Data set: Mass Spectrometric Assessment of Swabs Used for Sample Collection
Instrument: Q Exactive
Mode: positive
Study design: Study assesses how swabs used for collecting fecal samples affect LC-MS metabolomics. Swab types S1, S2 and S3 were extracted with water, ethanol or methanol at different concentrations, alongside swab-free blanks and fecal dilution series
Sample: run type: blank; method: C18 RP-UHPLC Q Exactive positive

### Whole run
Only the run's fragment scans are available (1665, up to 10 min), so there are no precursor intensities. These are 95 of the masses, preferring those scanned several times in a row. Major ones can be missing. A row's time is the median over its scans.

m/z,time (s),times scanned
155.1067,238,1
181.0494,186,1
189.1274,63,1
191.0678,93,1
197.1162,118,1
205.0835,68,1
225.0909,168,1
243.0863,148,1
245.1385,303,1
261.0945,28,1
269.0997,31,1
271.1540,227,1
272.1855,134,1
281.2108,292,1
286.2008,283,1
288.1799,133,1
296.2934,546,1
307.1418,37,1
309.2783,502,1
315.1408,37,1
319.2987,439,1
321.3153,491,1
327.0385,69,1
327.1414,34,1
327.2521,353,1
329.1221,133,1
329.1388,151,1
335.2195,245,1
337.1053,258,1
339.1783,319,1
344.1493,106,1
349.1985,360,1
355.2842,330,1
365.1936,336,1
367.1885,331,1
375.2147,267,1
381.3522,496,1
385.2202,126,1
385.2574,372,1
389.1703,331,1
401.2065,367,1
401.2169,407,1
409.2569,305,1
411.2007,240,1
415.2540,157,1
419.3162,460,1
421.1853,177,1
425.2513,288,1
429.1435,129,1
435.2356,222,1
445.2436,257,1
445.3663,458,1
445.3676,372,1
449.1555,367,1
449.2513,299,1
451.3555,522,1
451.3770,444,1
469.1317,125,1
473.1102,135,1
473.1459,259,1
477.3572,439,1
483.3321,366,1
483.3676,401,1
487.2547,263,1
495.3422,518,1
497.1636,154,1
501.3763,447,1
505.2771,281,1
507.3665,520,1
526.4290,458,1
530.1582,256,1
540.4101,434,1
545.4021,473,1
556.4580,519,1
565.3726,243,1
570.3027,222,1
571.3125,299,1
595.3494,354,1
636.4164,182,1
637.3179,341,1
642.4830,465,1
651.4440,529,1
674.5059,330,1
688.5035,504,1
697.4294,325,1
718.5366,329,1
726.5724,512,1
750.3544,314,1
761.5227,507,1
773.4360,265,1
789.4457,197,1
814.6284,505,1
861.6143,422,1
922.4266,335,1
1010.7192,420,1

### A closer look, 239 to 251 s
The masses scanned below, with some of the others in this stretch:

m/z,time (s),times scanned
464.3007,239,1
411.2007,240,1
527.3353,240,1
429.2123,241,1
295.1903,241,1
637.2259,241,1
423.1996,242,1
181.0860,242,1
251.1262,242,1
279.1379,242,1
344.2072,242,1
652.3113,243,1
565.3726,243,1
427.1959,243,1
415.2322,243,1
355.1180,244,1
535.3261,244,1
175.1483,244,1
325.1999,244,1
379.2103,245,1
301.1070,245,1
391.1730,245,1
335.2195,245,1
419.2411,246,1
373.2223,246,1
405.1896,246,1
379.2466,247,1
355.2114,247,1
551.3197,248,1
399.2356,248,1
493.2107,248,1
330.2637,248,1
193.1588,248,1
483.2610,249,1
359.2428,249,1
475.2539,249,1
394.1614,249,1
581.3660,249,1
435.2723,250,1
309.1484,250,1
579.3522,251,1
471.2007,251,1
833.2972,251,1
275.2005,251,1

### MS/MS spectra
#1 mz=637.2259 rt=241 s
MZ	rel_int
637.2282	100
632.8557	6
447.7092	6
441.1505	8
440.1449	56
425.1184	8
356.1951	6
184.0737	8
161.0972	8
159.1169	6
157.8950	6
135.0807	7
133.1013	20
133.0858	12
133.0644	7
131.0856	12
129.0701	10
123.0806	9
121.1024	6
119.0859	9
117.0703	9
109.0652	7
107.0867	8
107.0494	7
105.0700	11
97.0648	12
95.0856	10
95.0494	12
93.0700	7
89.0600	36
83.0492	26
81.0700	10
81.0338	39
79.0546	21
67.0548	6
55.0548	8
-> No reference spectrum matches. No formula scored well. Small ions: 159.1169 C12H15+, 135.0807 C9H11O+, 133.1013 C10H13+, 131.0856 C10H11+, 129.0701 C10H9+, 123.0806 C8H11O+, 119.0859 C9H11+, 117.0703 C9H9+, 109.0652 C7H9O+, 107.0494 C7H7O+, 105.0700 C8H9+, 97.0648 C6H9O+, 95.0856 C7H11+, 95.0494 C6H7O+, 93.0700 C7H9+, 89.0600 C4H9O2+, 83.0492 C5H7O+, 81.0700 C6H9+, 81.0338 C5H5O+, 79.0546 C6H7+, 67.0548 C5H7+, 55.0548 C4H7+. Commonly read as 89.0600 (polyethylene glycol unit), though other structures fit.

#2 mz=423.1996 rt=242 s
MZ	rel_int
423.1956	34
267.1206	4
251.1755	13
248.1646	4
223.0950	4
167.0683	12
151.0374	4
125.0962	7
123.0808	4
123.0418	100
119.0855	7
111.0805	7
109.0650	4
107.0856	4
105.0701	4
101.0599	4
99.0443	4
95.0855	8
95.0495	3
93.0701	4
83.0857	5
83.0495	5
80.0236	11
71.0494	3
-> Ion formula probably C20H32NaO8+. Another ion of the same compound would help confirm this.
Peaks:
  83.0495 C5H7O+
  83.0857 C6H11+
  95.0855 C7H11+
  101.0599 C5H9O2+
  105.0701 C8H9+
  111.0805 C7H11O+
  119.0855 C9H11+
  123.0418 C5H8NaO2+
  125.0962 C8H13O+
  151.0374 C6H8NaO3+
  167.0683 C7H12NaO3+
  267.1206 C12H20NaO5+
  423.1956 C20H32NaO8+ (precursor)

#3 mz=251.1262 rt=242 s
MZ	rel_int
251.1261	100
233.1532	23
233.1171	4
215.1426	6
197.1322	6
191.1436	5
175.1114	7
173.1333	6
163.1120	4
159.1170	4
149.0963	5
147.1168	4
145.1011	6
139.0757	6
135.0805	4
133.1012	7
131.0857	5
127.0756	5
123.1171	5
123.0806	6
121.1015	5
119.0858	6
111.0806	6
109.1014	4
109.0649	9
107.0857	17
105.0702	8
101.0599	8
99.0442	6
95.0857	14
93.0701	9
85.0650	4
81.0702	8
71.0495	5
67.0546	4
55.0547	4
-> Ion formula probably C12H20NaO4+.
Peaks:
  55.0547 C4H7+
  67.0546 C5H7+
  71.0495 C4H7O+
  81.0702 C6H9+
  85.0650 C5H9O+
  93.0701 C7H9+
  95.0857 C7H11+
  99.0442 C5H7O2+
  101.0599 C5H9O2+
  105.0702 C8H9+
  107.0857 C8H11+
  109.0649 C7H9O+
  109.1014 C8H13+
  111.0806 C7H11O+
  119.0858 C9H11+
  123.0806 C8H11O+
  123.1171 C9H15+
  127.0756 C7H11O2+
  131.0857 C10H11+
  133.1012 C10H13+
  135.0805 C9H11O+
  139.0757 C8H11O2+
  145.1011 C11H13+
  147.1168 C11H15+
  149.0963 C10H13O+
  159.1170 C12H15+
  163.1120 C11H15O+
  175.1114 C12H15O+
  251.1261 C12H20NaO4+ (precursor)

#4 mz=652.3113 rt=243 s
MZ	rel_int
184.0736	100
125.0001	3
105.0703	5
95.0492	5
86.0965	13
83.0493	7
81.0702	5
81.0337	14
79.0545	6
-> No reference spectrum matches. Formula candidates: C36H46NO10+ 0.48. Small ions: 95.0492 C6H7O+, 86.0965 C5H12N+, 83.0493 C5H7O+, 81.0702 C6H9+, 81.0337 C5H5O+, 79.0545 C6H7+.

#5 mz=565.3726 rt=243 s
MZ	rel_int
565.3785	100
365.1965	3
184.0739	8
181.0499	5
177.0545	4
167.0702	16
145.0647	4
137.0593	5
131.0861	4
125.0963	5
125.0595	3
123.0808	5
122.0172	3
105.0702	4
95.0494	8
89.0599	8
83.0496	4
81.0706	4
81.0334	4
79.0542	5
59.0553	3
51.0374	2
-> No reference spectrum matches. Formula candidates: C32H53O8+ 0.82. Assuming C32H53O8+: fragment formulas: 365.1965 C20H29O6+, 181.0499 C9H9O4+, 177.0545 C10H9O3+, 167.0702 C9H11O3+, 145.0647 C10H9O+, 137.0593 C8H9O2+, 131.0861 C10H11+, 125.0963 C8H13O+, 125.0595 C7H9O2+, 123.0808 C8H11O+, 105.0702 C8H9+, 95.0494 C6H7O+, 83.0496 C5H7O+, 81.0706 C6H9+, 81.0334 C5H5O+, 79.0542 C6H7+.

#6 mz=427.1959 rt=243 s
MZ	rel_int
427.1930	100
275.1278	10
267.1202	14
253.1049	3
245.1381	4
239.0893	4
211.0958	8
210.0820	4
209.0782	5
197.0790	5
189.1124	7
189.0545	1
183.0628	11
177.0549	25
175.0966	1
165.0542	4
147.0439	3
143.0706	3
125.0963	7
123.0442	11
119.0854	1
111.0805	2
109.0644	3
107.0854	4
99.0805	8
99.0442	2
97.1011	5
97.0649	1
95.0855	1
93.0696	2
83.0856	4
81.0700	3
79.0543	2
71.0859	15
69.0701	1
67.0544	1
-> Ion formula probably C19H32NaO9+. This scan alone may not settle the call.
Peaks:
  67.0544 C5H7+
  69.0701 C5H9+
  71.0859 C5H11+
  79.0543 C6H7+
  81.0700 C6H9+
  83.0856 C6H11+
  93.0696 C7H9+
  95.0855 C7H11+
  97.0649 C6H9O+
  97.1011 C7H13+
  99.0442 C5H7O2+
  99.0805 C6H11O+
  107.0854 C8H11+
  109.0644 C7H9O+
  111.0805 C7H11O+
  119.0854 C9H11+
  123.0442 C7H7O2+
  125.0963 C8H13O+
  143.0706 C7H11O3+
  147.0439 C9H7O2+
  165.0542 C9H9O3+
  175.0966 C8H15O4+
  177.0549 C10H9O3+
  183.0628 C7H12NaO4+
  189.0545 C11H9O3+
  189.1124 C9H17O4+
  197.0790 C8H14NaO4+
  209.0782 C9H14NaO4+
  211.0958 C11H15O4+
  239.0893 C10H16NaO5+
  245.1381 C12H21O5+
  253.1049 C11H18NaO5+
  267.1202 C12H20NaO5+
  275.1278 C16H19O4+
  427.1930 C19H32NaO9+ (precursor)

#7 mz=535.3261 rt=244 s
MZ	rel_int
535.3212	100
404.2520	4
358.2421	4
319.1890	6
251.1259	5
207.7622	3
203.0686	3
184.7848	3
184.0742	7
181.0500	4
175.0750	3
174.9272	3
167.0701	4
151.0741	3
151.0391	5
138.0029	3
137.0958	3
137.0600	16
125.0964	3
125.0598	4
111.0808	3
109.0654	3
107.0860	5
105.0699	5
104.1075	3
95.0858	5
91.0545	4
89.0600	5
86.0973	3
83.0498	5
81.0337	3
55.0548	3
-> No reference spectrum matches. No formula scored well. Small ions: 125.0964 C8H13O+, 125.0598 C7H9O2+, 111.0808 C7H11O+, 109.0654 C7H9O+, 107.0860 C8H11+, 105.0699 C8H9+, 104.1075 C5H14NO+, 95.0858 C7H11+, 91.0545 C7H7+, 89.0600 C4H9O2+, 83.0498 C5H7O+, 81.0337 C5H5O+, 55.0548 C4H7+. Commonly read as 104.1075 (choline), 91.0545 (benzyl or tropylium), 89.0600 (polyethylene glycol unit), though other structures fit.

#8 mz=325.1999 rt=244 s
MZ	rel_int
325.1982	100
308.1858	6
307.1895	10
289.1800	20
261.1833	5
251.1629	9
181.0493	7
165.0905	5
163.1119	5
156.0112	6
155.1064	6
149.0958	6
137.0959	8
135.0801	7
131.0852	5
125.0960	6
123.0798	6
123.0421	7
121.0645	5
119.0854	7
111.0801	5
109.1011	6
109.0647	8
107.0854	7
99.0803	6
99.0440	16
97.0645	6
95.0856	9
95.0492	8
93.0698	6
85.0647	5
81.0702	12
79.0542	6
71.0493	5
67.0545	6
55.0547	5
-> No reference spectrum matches. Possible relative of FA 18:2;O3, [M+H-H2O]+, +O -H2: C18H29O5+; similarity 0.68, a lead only. Formula candidates: C18H29O5+ 0.78. Assuming C18H29O5+: assigned product ions: 307.1895 C18H27O4+, 289.1800 C18H25O3+, 181.0493 C9H9O4+, 165.0905 C10H13O2+, 163.1119 C11H15O+, 155.1064 C9H15O2+, 149.0958 C10H13O+, 137.0959 C9H13O+, 135.0801 C9H11O+, 131.0852 C10H11+, 125.0960 C8H13O+, 123.0798 C8H11O+, 121.0645 C8H9O+, 119.0854 C9H11+, 111.0801 C7H11O+, 109.1011 C8H13+, 109.0647 C7H9O+, 107.0854 C8H11+, 99.0803 C6H11O+, 99.0440 C5H7O2+, 97.0645 C6H9O+, 95.0856 C7H11+, 95.0492 C6H7O+, 93.0698 C7H9+, 85.0647 C5H9O+, 81.0702 C6H9+, 79.0542 C6H7+, 71.0493 C4H7O+, 67.0545 C5H7+, 55.0547 C4H7+. Losses from the precursor: H2O to 307.1895, 2 H2O to 289.1800, CH2O2 + H2O to 261.1833.

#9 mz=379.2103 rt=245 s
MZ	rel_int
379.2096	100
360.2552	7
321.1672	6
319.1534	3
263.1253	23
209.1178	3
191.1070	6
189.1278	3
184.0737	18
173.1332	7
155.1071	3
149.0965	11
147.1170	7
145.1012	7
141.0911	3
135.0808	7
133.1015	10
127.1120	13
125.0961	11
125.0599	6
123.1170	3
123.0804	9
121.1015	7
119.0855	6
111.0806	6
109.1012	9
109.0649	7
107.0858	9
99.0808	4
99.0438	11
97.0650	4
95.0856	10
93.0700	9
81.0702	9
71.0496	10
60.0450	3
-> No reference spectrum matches. No formula scored well. Small ions: 173.1332 C13H17+, 155.1071 C9H15O2+, 149.0965 C10H13O+, 147.1170 C11H15+, 145.1012 C11H13+, 141.0911 C8H13O2+, 135.0808 C9H11O+, 133.1015 C10H13+, 127.1120 C8H15O+, 125.0961 C8H13O+, 125.0599 C7H9O2+, 123.1170 C9H15+, 123.0804 C8H11O+, 119.0855 C9H11+, 111.0806 C7H11O+, 109.1012 C8H13+, 109.0649 C7H9O+, 107.0858 C8H11+, 99.0808 C6H11O+, 97.0650 C6H9O+, 95.0856 C7H11+, 93.0700 C7H9+, 81.0702 C6H9+, 71.0496 C4H7O+, 60.0450 C2H6NO+.

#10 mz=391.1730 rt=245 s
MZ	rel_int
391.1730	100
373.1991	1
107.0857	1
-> Ion formula probably C19H28NaO7+. This scan alone may not settle the call.

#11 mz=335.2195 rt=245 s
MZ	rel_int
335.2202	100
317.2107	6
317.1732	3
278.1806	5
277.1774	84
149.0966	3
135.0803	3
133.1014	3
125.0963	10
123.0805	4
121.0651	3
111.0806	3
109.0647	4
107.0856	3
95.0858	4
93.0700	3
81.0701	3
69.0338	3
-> Ion C18H32NaO4+, likely [M+Na]+ of C18H32O4; structure open. This scan alone may not settle the call.
Peaks:
  95.0858 C7H11+
  109.0647 C7H9O+
  123.0805 C8H11O+
  125.0963 C8H13O+
  277.1774 C15H26NaO3+ loss of C3H6O
  335.2202 C18H32NaO4+ (precursor)

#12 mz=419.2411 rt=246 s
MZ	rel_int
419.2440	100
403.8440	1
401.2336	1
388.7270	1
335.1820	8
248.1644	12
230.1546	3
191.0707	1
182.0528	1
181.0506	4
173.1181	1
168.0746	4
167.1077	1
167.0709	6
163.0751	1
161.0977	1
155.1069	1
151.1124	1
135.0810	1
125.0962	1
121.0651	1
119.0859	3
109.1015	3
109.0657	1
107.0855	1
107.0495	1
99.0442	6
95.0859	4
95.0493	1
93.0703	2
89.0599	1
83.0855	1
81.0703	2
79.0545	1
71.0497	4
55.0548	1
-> Ion formula probably C24H35O6+. This scan alone may not settle the call.
Peaks:
  55.0548 C4H7+
  71.0497 C4H7O+
  79.0545 C6H7+
  81.0703 C6H9+
  83.0855 C6H11+
  93.0703 C7H9+
  95.0493 C6H7O+
  95.0859 C7H11+
  99.0442 C5H7O2+
  107.0495 C7H7O+
  107.0855 C8H11+
  109.0657 C7H9O+
  109.1015 C8H13+
  119.0859 C9H11+
  121.0651 C8H9O+
  125.0962 C8H13O+
  135.0810 C9H11O+
  151.1124 C10H15O+
  155.1069 C9H15O2+
  163.0751 C10H11O2+
  167.0709 C9H11O3+
  167.1077 C10H15O2+
  173.1181 C9H17O3+
  181.0506 C9H9O4+
  191.0707 C11H11O3+
  401.2336 C24H33O5+ loss of H2O
  419.2440 C24H35O6+ (precursor)

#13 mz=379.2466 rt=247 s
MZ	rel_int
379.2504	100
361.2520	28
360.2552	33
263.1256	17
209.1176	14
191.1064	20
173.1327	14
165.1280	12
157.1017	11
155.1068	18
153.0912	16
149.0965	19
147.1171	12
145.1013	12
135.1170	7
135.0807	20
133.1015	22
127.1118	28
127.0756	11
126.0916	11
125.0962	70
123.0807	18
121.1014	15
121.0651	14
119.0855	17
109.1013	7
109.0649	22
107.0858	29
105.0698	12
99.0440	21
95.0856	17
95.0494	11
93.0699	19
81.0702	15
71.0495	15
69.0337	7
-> Ion C22H35O5+, likely [M+H]+ of C22H34O5; structure open.
Peaks:
  69.0337 C4H5O+
  71.0495 C4H7O+
  81.0702 C6H9+
  93.0699 C7H9+
  95.0494 C6H7O+
  95.0856 C7H11+
  99.0440 C5H7O2+
  105.0698 C8H9+
  107.0858 C8H11+
  109.0649 C7H9O+
  109.1013 C8H13+
  119.0855 C9H11+
  121.0651 C8H9O+
  123.0807 C8H11O+
  125.0962 C8H13O+
  127.0756 C7H11O2+
  127.1118 C8H15O+
  133.1015 C10H13+
  135.0807 C9H11O+
  135.1170 C10H15+
  145.1013 C11H13+
  147.1171 C11H15+
  149.0965 C10H13O+
  153.0912 C9H13O2+
  155.1068 C9H15O2+
  157.1017 C12H13+
  165.1280 C11H17O+
  173.1327 C13H17+
  191.1064 C12H15O2+
  209.1176 C12H17O3+
  379.2504 C22H35O5+ (precursor)

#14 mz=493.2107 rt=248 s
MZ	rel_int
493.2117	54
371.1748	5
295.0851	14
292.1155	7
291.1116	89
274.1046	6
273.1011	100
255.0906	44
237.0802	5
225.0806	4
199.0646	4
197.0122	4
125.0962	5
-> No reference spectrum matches. Formula candidates: C22H39O8P2+ 0.49. Small ions: 125.0962 C8H13O+.

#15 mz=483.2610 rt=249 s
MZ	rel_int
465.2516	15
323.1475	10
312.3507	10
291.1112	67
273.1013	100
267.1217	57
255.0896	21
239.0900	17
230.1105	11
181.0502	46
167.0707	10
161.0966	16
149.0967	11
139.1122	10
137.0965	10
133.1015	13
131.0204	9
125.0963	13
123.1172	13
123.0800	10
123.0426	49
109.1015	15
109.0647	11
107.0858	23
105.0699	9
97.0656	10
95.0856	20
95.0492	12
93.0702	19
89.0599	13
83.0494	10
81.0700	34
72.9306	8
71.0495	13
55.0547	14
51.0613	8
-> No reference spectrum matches. No formula scored well. Losses from the precursor: H2O to 465.2516. Small ions: 149.0967 C10H13O+, 139.1122 C9H15O+, 137.0965 C9H13O+, 133.1015 C10H13+, 125.0963 C8H13O+, 123.1172 C9H15+, 109.1015 C8H13+, 109.0647 C7H9O+, 107.0858 C8H11+, 105.0699 C8H9+, 95.0856 C7H11+, 95.0492 C6H7O+, 93.0702 C7H9+, 89.0599 C4H9O2+, 83.0494 C5H7O+, 81.0700 C6H9+, 71.0495 C4H7O+, 55.0547 C4H7+.

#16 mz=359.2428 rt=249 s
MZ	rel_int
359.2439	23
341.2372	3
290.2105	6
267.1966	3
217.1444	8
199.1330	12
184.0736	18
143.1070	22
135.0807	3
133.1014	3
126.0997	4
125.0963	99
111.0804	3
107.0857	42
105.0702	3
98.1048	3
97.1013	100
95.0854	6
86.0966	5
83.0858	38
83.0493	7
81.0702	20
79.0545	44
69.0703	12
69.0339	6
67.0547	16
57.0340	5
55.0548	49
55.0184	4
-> Ion formula probably C19H35O6+. Another ion of the same compound would help confirm this.
Peaks:
  55.0548 C4H7+
  57.0340 C3H5O+
  67.0547 C5H7+
  69.0339 C4H5O+
  69.0703 C5H9+
  79.0545 C6H7+
  81.0702 C6H9+
  83.0493 C5H7O+
  83.0858 C6H11+
  95.0854 C7H11+
  97.1013 C7H13+
  107.0857 C8H11+
  125.0963 C8H13O+
  143.1070 C8H15O2+
  199.1330 C11H19O3+
  217.1444 C11H21O4+
  359.2439 C19H35O6+ (precursor)

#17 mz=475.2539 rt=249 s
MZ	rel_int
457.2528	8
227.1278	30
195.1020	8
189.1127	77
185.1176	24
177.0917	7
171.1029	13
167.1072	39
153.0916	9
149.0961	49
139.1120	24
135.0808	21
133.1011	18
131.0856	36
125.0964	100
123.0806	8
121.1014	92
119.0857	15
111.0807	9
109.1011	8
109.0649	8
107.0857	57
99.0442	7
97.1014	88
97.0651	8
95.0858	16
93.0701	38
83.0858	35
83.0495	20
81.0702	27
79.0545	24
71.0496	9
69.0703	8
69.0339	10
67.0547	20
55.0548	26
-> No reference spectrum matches. Formula candidates: C23H39O10+ 0.87. Assuming C23H39O10+: fragments: 227.1278 C12H19O4+, 195.1020 C11H15O3+, 189.1127 C9H17O4+, 185.1176 C10H17O3+, 177.0917 C11H13O2+, 167.1072 C10H15O2+, 153.0916 C9H13O2+, 149.0961 C10H13O+, 139.1120 C9H15O+, 135.0808 C9H11O+, 133.1011 C10H13+, 131.0856 C10H11+, 125.0964 C8H13O+, 123.0806 C8H11O+, 119.0857 C9H11+, 111.0807 C7H11O+, 109.1011 C8H13+, 109.0649 C7H9O+, 107.0857 C8H11+, 99.0442 C5H7O2+, 97.1014 C7H13+, 97.0651 C6H9O+, 95.0858 C7H11+, 93.0701 C7H9+, 83.0858 C6H11+, 83.0495 C5H7O+, 81.0702 C6H9+, 79.0545 C6H7+, 71.0496 C4H7O+, 69.0703 C5H9+, 69.0339 C4H5O+, 67.0547 C5H7+, 55.0548 C4H7+.

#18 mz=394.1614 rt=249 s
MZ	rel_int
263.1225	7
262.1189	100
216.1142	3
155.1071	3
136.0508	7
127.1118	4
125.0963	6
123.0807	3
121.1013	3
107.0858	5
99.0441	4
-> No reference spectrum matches. Formula candidates: C18H24N3O7+ 0.19. Losses from the precursor: C5H8O4 to 262.1189. Small ions: 125.0963 C8H13O+.

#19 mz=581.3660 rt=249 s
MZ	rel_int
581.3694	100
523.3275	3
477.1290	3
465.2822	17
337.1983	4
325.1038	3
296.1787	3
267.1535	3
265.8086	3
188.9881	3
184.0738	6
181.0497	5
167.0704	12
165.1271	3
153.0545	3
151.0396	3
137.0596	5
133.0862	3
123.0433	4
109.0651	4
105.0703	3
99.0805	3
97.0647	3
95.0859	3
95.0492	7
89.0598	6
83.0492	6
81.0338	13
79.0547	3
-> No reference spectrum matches. Formula candidates: C30H54NaO9+ 0.11. Small ions: 133.0862 C6H13O3+, 109.0651 C7H9O+, 105.0703 C8H9+, 99.0805 C6H11O+, 97.0647 C6H9O+, 95.0859 C7H11+, 95.0492 C6H7O+, 89.0598 C4H9O2+, 83.0492 C5H7O+, 81.0338 C5H5O+, 79.0547 C6H7+. Commonly read as 133.0862 (polyethylene glycol unit), 89.0598 (polyethylene glycol unit), though other structures fit.

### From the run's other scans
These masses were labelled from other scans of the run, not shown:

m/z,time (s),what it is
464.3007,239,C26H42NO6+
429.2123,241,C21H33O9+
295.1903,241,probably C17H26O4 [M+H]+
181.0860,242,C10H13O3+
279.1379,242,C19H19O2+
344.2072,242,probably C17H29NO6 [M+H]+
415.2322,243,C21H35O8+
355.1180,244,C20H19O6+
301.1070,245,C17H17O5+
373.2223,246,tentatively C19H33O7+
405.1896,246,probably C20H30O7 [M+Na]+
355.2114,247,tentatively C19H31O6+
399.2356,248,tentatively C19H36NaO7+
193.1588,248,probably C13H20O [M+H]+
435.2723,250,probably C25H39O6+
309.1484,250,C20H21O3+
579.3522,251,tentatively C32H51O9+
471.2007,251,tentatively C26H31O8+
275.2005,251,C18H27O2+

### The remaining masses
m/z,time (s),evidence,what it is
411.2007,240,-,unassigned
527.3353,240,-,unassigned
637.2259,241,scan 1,unassigned
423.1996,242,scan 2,tentatively C20H32NaO8+
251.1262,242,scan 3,tentatively C12H20NaO4+
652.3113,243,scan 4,unassigned
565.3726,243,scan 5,unassigned
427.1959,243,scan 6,tentatively C19H32NaO9+
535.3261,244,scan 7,unassigned
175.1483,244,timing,probably [M+H-H2O]+ of the molecule that gives 193.1588 (C13H20O)
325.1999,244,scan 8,unassigned
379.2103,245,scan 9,unassigned
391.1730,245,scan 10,tentatively C19H28NaO7+
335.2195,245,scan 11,probably C18H32O4 [M+Na]+
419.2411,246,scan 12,tentatively C24H35O6+
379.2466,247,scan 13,probably C22H34O5 [M+H]+
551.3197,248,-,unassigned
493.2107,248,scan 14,unassigned
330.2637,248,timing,probably [M+NH4]+ of the molecule that gives 335.2195 (C18H32O4)
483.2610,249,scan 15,unassigned
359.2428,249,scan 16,tentatively C19H35O6+
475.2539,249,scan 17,unassigned
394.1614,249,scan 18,unassigned
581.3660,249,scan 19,unassigned
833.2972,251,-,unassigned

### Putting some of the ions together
- At 245 s, 2 masses probably come from one molecule, C18H32O4: 335.2195 [M+Na]+ and 330.2637 [M+NH4]+.
- At 248 s, 2 masses probably come from one molecule, C13H20O: 193.1588 [M+H]+ and 175.1483 [M+H-H2O]+.